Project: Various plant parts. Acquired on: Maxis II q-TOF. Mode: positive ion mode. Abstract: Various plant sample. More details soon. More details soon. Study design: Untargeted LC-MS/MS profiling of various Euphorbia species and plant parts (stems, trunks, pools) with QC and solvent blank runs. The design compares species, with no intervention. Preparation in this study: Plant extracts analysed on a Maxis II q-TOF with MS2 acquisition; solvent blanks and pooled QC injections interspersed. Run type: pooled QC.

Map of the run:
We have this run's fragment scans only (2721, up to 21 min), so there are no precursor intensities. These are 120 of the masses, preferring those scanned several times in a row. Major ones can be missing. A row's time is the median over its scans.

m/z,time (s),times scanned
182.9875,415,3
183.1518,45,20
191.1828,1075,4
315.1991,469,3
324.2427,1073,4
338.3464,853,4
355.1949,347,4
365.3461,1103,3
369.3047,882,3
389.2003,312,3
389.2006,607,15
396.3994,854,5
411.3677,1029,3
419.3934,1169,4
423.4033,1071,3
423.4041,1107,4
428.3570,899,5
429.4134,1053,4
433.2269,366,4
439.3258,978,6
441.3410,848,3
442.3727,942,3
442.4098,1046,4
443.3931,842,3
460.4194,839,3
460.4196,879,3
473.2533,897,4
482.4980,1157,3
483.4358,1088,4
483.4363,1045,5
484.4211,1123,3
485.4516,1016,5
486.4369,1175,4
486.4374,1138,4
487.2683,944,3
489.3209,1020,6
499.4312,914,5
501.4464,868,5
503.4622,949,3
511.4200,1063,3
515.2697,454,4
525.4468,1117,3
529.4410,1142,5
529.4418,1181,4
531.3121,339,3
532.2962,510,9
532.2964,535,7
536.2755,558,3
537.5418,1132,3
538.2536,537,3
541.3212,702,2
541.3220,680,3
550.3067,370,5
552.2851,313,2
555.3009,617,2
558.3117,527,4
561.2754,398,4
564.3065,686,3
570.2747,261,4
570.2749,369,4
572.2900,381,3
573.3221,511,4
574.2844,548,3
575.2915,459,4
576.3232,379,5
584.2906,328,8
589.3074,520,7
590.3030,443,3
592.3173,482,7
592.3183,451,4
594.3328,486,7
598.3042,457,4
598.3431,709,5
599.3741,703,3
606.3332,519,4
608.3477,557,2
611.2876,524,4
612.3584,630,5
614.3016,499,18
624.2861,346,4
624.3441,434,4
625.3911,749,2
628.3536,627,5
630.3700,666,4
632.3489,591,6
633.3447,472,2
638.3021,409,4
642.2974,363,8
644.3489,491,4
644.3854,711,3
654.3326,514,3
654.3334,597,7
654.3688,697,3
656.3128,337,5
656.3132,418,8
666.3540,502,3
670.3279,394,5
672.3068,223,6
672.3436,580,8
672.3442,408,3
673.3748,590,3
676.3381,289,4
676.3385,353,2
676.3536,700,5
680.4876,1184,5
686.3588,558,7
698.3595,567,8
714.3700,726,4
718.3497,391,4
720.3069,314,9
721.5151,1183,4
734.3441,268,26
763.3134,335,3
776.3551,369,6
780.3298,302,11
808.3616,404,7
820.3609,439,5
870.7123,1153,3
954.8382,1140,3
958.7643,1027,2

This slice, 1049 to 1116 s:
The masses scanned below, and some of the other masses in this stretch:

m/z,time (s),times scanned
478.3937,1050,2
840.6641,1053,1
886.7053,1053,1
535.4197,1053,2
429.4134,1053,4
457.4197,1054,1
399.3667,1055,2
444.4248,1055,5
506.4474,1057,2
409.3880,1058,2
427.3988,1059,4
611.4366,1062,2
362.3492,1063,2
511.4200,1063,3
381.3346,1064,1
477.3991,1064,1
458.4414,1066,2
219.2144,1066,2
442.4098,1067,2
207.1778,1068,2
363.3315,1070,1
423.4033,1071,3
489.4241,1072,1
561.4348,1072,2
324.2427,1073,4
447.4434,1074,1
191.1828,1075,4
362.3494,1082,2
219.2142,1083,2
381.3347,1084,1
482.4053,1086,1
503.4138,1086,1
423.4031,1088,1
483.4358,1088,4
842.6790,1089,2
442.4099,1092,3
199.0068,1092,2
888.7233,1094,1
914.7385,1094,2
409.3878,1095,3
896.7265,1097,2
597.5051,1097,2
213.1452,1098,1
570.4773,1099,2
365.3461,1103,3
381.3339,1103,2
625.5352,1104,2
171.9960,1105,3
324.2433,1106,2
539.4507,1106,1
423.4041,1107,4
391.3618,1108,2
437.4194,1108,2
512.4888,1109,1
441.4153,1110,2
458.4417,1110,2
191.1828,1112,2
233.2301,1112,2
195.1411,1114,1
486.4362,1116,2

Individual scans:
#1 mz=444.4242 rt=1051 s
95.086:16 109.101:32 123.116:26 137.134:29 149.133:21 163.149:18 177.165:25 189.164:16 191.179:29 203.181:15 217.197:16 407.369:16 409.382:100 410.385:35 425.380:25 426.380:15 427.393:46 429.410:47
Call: Ion C30H54NO+, likely [M+NH4]+ of C30H50O; structure open. A better scan would help confirm this. (p = 0.85).
Peak formulas, by exact mass: 427.393 = C30H51O+ (loss of NH3); 409.382 = C30H49+ (loss of H2O + NH3); 217.197 = C16H25+; 203.181 = C15H23+; 191.179 = C14H23+; 189.164 = C14H21+; 177.165 = C13H21+; 163.149 = C12H19+; 149.133 = C11H17+; 137.134 = C10H17+; 123.116 = C9H15+; 109.101 = C8H13+; 95.086 = C7H11+

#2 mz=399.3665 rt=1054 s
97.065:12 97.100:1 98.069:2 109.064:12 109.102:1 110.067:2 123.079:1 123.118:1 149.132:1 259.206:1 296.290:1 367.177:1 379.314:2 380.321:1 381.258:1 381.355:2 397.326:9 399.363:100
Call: Ion C28H47O+, likely [M+H]+ of C28H46O; structure open. A better scan would help confirm this. (p = 0.87).
Peak formulas, by exact mass: 399.363 = C28H47O+ precursor; 381.355 = C28H45+ (loss of H2O); 259.206 = C18H27O+; 149.132 = C11H17+; 123.118 = C9H15+; 123.079 = C8H11O+; 109.102 = C8H13+; 109.064 = C7H9O+; 97.100 = C7H13+; 97.065 = C6H9O+
Ranked candidates for C28H46O [M+H]+: campest-4-en-3-one, CC(C)C(C)CCC(C)C1CCC2C3CCC4=CC(=O)CCC4(C)C3CCC12C 0.39; CCC(C)CCCC(C)C1CCC2C3CCC4=CC(=O)CCC4(C)C3CCC12C 0.08; CCC(CCCC1CCC2C3CCC4=CC(=O)CCC4(C)C3CCC12C)C(C)C 0.04; CC(C)CCCC(C)C1CCC2C3C(C)CC4=CC(=O)CCC4(C)C3CCC12C 0.03; CC(C)CCCC(C)C1CCC2C3CC(C)C4=CC(=O)CCC4(C)C3CCC12C 0.03; other 0.43

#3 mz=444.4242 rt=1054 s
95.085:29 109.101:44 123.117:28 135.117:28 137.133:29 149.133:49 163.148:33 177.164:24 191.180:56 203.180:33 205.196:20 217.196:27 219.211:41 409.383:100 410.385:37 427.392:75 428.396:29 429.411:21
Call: Ion C30H54NO+, likely [M+NH4]+ of C30H50O; structure open. A better scan would help confirm this. (p = 0.83).
Peak formulas, by exact mass: 427.392 = C30H51O+ (loss of NH3); 409.383 = C30H49+ (loss of H2O + NH3); 219.211 = C16H27+; 217.196 = C16H25+; 205.196 = C15H25+; 203.180 = C15H23+; 191.180 = C14H23+; 177.164 = C13H21+; 163.148 = C12H19+; 149.133 = C11H17+; 137.133 = C10H17+; 135.117 = C10H15+; 123.117 = C9H15+; 109.101 = C8H13+; 95.085 = C7H11+

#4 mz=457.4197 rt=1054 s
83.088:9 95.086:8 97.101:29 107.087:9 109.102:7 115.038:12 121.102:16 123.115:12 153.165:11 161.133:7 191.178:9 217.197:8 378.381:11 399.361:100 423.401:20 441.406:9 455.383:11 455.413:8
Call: Fragments with one fitting formula: 153.165 C11H21+, 121.102 C9H13+, 109.102 C8H13+, 107.087 C8H11+, 97.101 C7H13+, 95.086 C7H11+. No confident formula. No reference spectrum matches.

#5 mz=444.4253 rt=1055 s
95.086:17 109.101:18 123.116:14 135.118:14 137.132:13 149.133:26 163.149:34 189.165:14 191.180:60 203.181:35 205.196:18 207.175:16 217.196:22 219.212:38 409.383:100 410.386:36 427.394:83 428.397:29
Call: Ion C30H54NO+, likely [M+NH4]+ of C30H50O; structure open. A better scan would help confirm this. (p = 0.84).
Peak formulas, by exact mass: 427.394 = C30H51O+ (loss of NH3); 409.383 = C30H49+ (loss of H2O + NH3); 219.212 = C16H27+; 217.196 = C16H25+; 207.175 = C14H23O+; 205.196 = C15H25+; 203.181 = C15H23+; 191.180 = C14H23+; 189.165 = C14H21+; 163.149 = C12H19+; 149.133 = C11H17+; 137.132 = C10H17+; 135.118 = C10H15+; 123.116 = C9H15+; 109.101 = C8H13+; 95.086 = C7H11+

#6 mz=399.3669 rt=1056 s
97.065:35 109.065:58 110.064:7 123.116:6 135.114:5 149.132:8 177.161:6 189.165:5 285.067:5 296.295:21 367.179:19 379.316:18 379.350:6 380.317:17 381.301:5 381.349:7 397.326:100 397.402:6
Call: Ion formula probably C28H47O+. A better scan would help confirm this.

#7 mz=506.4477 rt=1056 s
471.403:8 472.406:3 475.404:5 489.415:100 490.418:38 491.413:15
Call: Ion formula probably C32H58NO3+. The selected precursor is its M+2 isotope peak. (p = 0.53)

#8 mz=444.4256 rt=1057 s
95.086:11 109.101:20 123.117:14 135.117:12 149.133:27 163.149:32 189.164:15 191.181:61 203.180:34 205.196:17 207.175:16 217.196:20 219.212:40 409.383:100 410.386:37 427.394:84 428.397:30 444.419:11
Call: Fragments with one fitting formula: 163.149 C12H19+, 149.133 C11H17+, 123.117 C9H15+. No confident formula. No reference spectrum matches.

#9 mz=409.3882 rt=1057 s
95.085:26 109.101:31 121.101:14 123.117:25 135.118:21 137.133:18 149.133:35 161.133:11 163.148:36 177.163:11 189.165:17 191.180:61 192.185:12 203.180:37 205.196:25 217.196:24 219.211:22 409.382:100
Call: Fragments with one fitting formula: 149.133 C11H17+, 135.118 C10H15+, 123.117 C9H15+, 109.101 C8H13+. No confident formula. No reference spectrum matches.

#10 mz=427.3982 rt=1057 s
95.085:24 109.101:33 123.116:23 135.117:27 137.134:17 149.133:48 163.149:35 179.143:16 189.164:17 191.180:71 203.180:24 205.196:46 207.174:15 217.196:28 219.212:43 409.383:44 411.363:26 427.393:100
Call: Ion C30H51O+, likely [M+H]+ of C30H50O; structure open. A better scan would help confirm this. (p = 0.81).
Peak formulas, by exact mass: 427.393 = C30H51O+ precursor; 411.363 = C29H47O+ (loss of CH4); 409.383 = C30H49+ (loss of H2O); 219.212 = C16H27+; 217.196 = C16H25+; 207.174 = C14H23O+; 205.196 = C15H25+; 203.180 = C15H23+; 191.180 = C14H23+; 189.164 = C14H21+; 179.143 = C12H19O+; 163.149 = C12H19+; 149.133 = C11H17+; 137.134 = C10H17+; 135.117 = C10H15+; 123.116 = C9H15+; 109.101 = C8H13+; 95.085 = C7H11+

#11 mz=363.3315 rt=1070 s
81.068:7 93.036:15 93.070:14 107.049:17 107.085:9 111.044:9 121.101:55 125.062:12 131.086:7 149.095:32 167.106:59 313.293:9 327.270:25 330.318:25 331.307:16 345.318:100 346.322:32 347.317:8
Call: Precursor loses H2O to 345.318, CH4O to 331.307. Fragments with one fitting formula: 121.101 C9H13+. No confident formula. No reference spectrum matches.

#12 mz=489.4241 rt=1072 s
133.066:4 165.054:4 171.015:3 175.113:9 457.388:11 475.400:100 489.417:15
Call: Ion formula probably C32H57O3+. A better scan would help confirm this. Some main peaks are unassigned, so the spectrum may be mixed.

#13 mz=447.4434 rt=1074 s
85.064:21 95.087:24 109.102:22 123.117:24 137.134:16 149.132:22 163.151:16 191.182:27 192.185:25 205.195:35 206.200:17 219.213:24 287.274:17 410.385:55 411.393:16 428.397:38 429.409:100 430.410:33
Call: Fragments with one fitting formula: 137.134 C10H17+, 123.117 C9H15+, 109.102 C8H13+, 95.087 C7H11+. No confident formula. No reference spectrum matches.

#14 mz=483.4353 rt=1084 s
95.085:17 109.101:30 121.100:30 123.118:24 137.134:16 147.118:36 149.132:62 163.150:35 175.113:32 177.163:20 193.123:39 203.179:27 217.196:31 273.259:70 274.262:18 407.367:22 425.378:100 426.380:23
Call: Ion C32H55N2O+, likely [M+H]+ of C32H54N2O; structure open. A better scan would help confirm this. (p = 0.77).
Peak formulas, by exact mass: 425.378 = C30H49O+ (loss of C2H6N2); 407.367 = C30H47+ (loss of C2H8N2O); 273.259 = C20H33+; 217.196 = C16H25+; 203.179 = C15H23+; 177.163 = C13H21+; 175.113 = C12H15O+; 149.132 = C11H17+; 147.118 = C11H15+; 137.134 = C10H17+; 123.118 = C9H15+; 121.100 = C9H13+; 109.101 = C8H13+; 95.085 = C7H11+

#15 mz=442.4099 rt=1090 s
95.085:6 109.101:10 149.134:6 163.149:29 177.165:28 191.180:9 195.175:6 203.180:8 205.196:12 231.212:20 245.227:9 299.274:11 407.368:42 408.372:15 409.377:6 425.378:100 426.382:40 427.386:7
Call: Fragments with one fitting formula: 163.149 C12H19+, 149.134 C11H17+. No confident formula. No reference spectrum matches.

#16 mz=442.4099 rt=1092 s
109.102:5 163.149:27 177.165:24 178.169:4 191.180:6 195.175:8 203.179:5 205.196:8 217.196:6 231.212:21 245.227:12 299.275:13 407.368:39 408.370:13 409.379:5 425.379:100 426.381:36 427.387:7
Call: Fragments with one fitting formula: 163.149 C12H19+, 109.102 C8H13+. No confident formula. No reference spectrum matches.

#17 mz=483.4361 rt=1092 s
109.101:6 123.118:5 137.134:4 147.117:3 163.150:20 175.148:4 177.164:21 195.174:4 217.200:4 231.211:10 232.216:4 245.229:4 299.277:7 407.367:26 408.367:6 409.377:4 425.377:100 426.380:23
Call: Ion C32H55N2O+, likely [M+H]+ of C32H54N2O; structure open. (p = 0.80). Likely class: Prenol lipids.
Peak formulas, by exact mass: 425.377 = C30H49O+ (loss of C2H6N2); 407.367 = C30H47+ (loss of C2H8N2O); 245.229 = C18H29+; 231.211 = C17H27+; 195.174 = C13H23O+; 177.164 = C13H21+; 175.148 = C13H19+; 163.150 = C12H19+; 123.118 = C9H15+; 109.101 = C8H13+

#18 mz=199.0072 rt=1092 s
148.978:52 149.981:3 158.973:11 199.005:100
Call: Likely inorganic or metal-containing ion. (p = 0.80)

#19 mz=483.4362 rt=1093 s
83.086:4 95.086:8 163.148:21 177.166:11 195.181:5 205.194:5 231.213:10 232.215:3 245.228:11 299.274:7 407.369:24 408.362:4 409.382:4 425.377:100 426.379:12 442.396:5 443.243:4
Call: Ion formula probably C32H55N2O+. (p = 0.55).
Peak formulas, by exact mass: 425.377 = C30H49O+ (loss of C2H6N2); 408.362 = C29H46N+ (loss of C3H9NO); 407.369 = C30H47+ (loss of C2H8N2O); 299.274 = C22H35+; 245.228 = C18H29+; 205.194 = C15H25+; 163.148 = C12H19+; 95.086 = C7H11+; 83.086 = C6H11+

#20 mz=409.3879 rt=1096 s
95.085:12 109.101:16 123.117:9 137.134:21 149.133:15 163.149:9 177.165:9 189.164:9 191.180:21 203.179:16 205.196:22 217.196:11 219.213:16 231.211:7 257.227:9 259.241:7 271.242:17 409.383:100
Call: Ion formula probably C30H49+. A better scan would help confirm this. (p = 0.80).
Peak formulas, by exact mass: 409.383 = C30H49+ precursor; 271.242 = C20H31+; 259.241 = C19H31+; 257.227 = C19H29+; 231.211 = C17H27+; 217.196 = C16H25+; 205.196 = C15H25+; 203.179 = C15H23+; 191.180 = C14H23+; 189.164 = C14H21+; 177.165 = C13H21+; 163.149 = C12H19+; 149.133 = C11H17+; 137.134 = C10H17+; 123.117 = C9H15+; 109.101 = C8H13+; 95.085 = C7H11+

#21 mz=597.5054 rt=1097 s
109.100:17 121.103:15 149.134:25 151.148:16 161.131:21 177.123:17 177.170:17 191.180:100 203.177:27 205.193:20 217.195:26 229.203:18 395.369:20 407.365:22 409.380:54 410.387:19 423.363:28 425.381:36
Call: Fragments with one fitting formula: 121.103 C9H13+. No confident formula. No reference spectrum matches.

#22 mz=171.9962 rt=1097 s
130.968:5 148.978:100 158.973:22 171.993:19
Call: Likely inorganic or metal-containing ion. (p = 0.80)

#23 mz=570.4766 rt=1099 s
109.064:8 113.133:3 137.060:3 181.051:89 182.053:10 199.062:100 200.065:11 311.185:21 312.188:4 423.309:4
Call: Ion C33H64NO6+, likely [M+NH4]+ of C33H60O6; structure open. (p = 0.84).
Peak formulas, by exact mass: 311.185 = C17H27O5+; 199.062 = C9H11O5+; 181.051 = C9H9O4+; 109.064 = C7H9O+
Ranked candidates for C33H60O6 [M+NH4]+: tris(2-ethylhexyl) cyclohexane-1,2,4-tricarboxylate, CCCCC(CC)COC(=O)C1CCC(C(=O)OCC(CC)CCCC)C(C(=O)OCC(CC)CCCC)C1 0.16; tris(2-ethylhexyl) cyclohexane-1,2,3-tricarboxylate, CCCCC(CC)COC(=O)C1CCCC(C(=O)OCC(CC)CCCC)C1C(=O)OCC(CC)CCCC 0.10; tris(2-ethylhexyl) cyclohexane-1,3,5-tricarboxylate, CCCCC(CC)COC(=O)C1CC(C(=O)OCC(CC)CCCC)CC(C(=O)OCC(CC)CCCC)C1 0.07; trioctyl cyclohexane-1,3,5-tricarboxylate, CCCCCCCCOC(=O)C1CC(C(=O)OCCCCCCCC)CC(C(=O)OCCCCCCCC)C1 0.05; tris(6-methylheptyl) cyclohexane-1,3,5-tricarboxylate, CC(C)CCCCCOC(=O)C1CC(C(=O)OCCCCCC(C)C)CC(C(=O)OCCCCCC(C)C)C1 0.04; other 0.58

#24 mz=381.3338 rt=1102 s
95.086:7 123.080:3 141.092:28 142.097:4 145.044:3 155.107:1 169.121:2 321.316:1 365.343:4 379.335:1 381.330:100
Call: Tentative formulas, best first: C24H45O3+, score 0.52. If C24H45O3+: assigned ions: 169.121 C10H17O2+, 155.107 C9H15O2+, 141.092 C8H13O2+, 123.080 C8H11O+, 95.086 C7H11+. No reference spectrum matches.

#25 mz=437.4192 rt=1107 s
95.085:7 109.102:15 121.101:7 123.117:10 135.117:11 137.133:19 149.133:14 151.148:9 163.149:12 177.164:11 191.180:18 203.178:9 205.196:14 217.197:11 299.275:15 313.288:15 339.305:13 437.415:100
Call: Fragments with one fitting formula: 163.149 C12H19+, 151.148 C11H19+, 149.133 C11H17+, 137.133 C10H17+, 109.102 C8H13+. Tentative formulas, best first: C32H53+, score 0.42. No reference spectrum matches.

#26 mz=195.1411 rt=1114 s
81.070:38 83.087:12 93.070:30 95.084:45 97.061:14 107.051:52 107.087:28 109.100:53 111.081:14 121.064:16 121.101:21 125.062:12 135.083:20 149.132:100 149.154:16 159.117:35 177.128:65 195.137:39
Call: Fragments with one fitting formula: 83.087 C6H11+. No confident formula. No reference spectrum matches.

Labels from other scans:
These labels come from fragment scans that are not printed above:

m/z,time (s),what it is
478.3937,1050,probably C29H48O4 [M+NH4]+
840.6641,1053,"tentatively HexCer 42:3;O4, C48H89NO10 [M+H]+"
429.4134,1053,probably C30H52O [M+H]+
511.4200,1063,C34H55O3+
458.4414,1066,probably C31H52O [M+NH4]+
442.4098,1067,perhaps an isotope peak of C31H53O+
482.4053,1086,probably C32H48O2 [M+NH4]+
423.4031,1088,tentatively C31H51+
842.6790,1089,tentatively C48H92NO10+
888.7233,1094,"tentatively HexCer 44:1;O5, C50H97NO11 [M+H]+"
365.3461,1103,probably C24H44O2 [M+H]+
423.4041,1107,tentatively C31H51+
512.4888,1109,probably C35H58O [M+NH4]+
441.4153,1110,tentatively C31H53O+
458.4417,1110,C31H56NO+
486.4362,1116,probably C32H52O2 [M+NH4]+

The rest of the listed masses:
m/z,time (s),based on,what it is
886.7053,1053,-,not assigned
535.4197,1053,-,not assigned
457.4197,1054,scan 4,not assigned
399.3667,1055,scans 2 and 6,probably C28H46O [M+H]+
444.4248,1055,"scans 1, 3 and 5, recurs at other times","probably C30H50O [M+NH4]+ (perhaps background, or a peak's tail)"
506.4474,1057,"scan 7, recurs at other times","perhaps an isotope peak of C32H58NO3+ (perhaps background, or a peak's tail)"
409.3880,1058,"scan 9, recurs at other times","not assigned (perhaps background, or a peak's tail)"
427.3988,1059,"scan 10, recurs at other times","probably C30H50O [M+H]+ (perhaps background, or a peak's tail)"
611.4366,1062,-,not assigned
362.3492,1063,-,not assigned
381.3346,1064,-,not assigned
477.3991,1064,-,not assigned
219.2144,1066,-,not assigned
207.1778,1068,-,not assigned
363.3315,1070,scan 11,not assigned
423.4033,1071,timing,probably [M+H-H2O]+ of the molecule that gives 458.4414 (C31H52O)
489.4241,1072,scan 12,tentatively C32H57O3+ (the spectrum may be mixed)
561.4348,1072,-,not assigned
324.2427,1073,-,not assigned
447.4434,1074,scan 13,not assigned
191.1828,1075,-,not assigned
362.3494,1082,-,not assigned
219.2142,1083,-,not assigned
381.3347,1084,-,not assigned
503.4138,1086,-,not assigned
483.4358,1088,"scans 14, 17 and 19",probably C32H54N2O [M+H]+
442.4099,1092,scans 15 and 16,not assigned
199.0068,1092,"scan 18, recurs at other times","probably an inorganic or metal-containing ion (perhaps background, or a peak's tail)"
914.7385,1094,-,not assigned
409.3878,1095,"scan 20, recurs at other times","tentatively C30H49+ (perhaps background, or a peak's tail)"
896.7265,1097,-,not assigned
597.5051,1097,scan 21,not assigned
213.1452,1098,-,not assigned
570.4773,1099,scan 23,probably C33H60O6 [M+NH4]+
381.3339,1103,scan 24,not assigned
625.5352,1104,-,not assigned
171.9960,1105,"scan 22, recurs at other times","probably an inorganic or metal-containing ion (perhaps background, or a peak's tail)"
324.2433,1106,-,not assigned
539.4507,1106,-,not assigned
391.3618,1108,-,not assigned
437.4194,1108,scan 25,not assigned
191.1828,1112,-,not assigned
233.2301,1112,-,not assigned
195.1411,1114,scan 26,not assigned

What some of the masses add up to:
- At 1066 s, 2 masses probably come from one molecule, C31H52O: 458.4414 [M+NH4]+ and 423.4033 [M+H-H2O]+.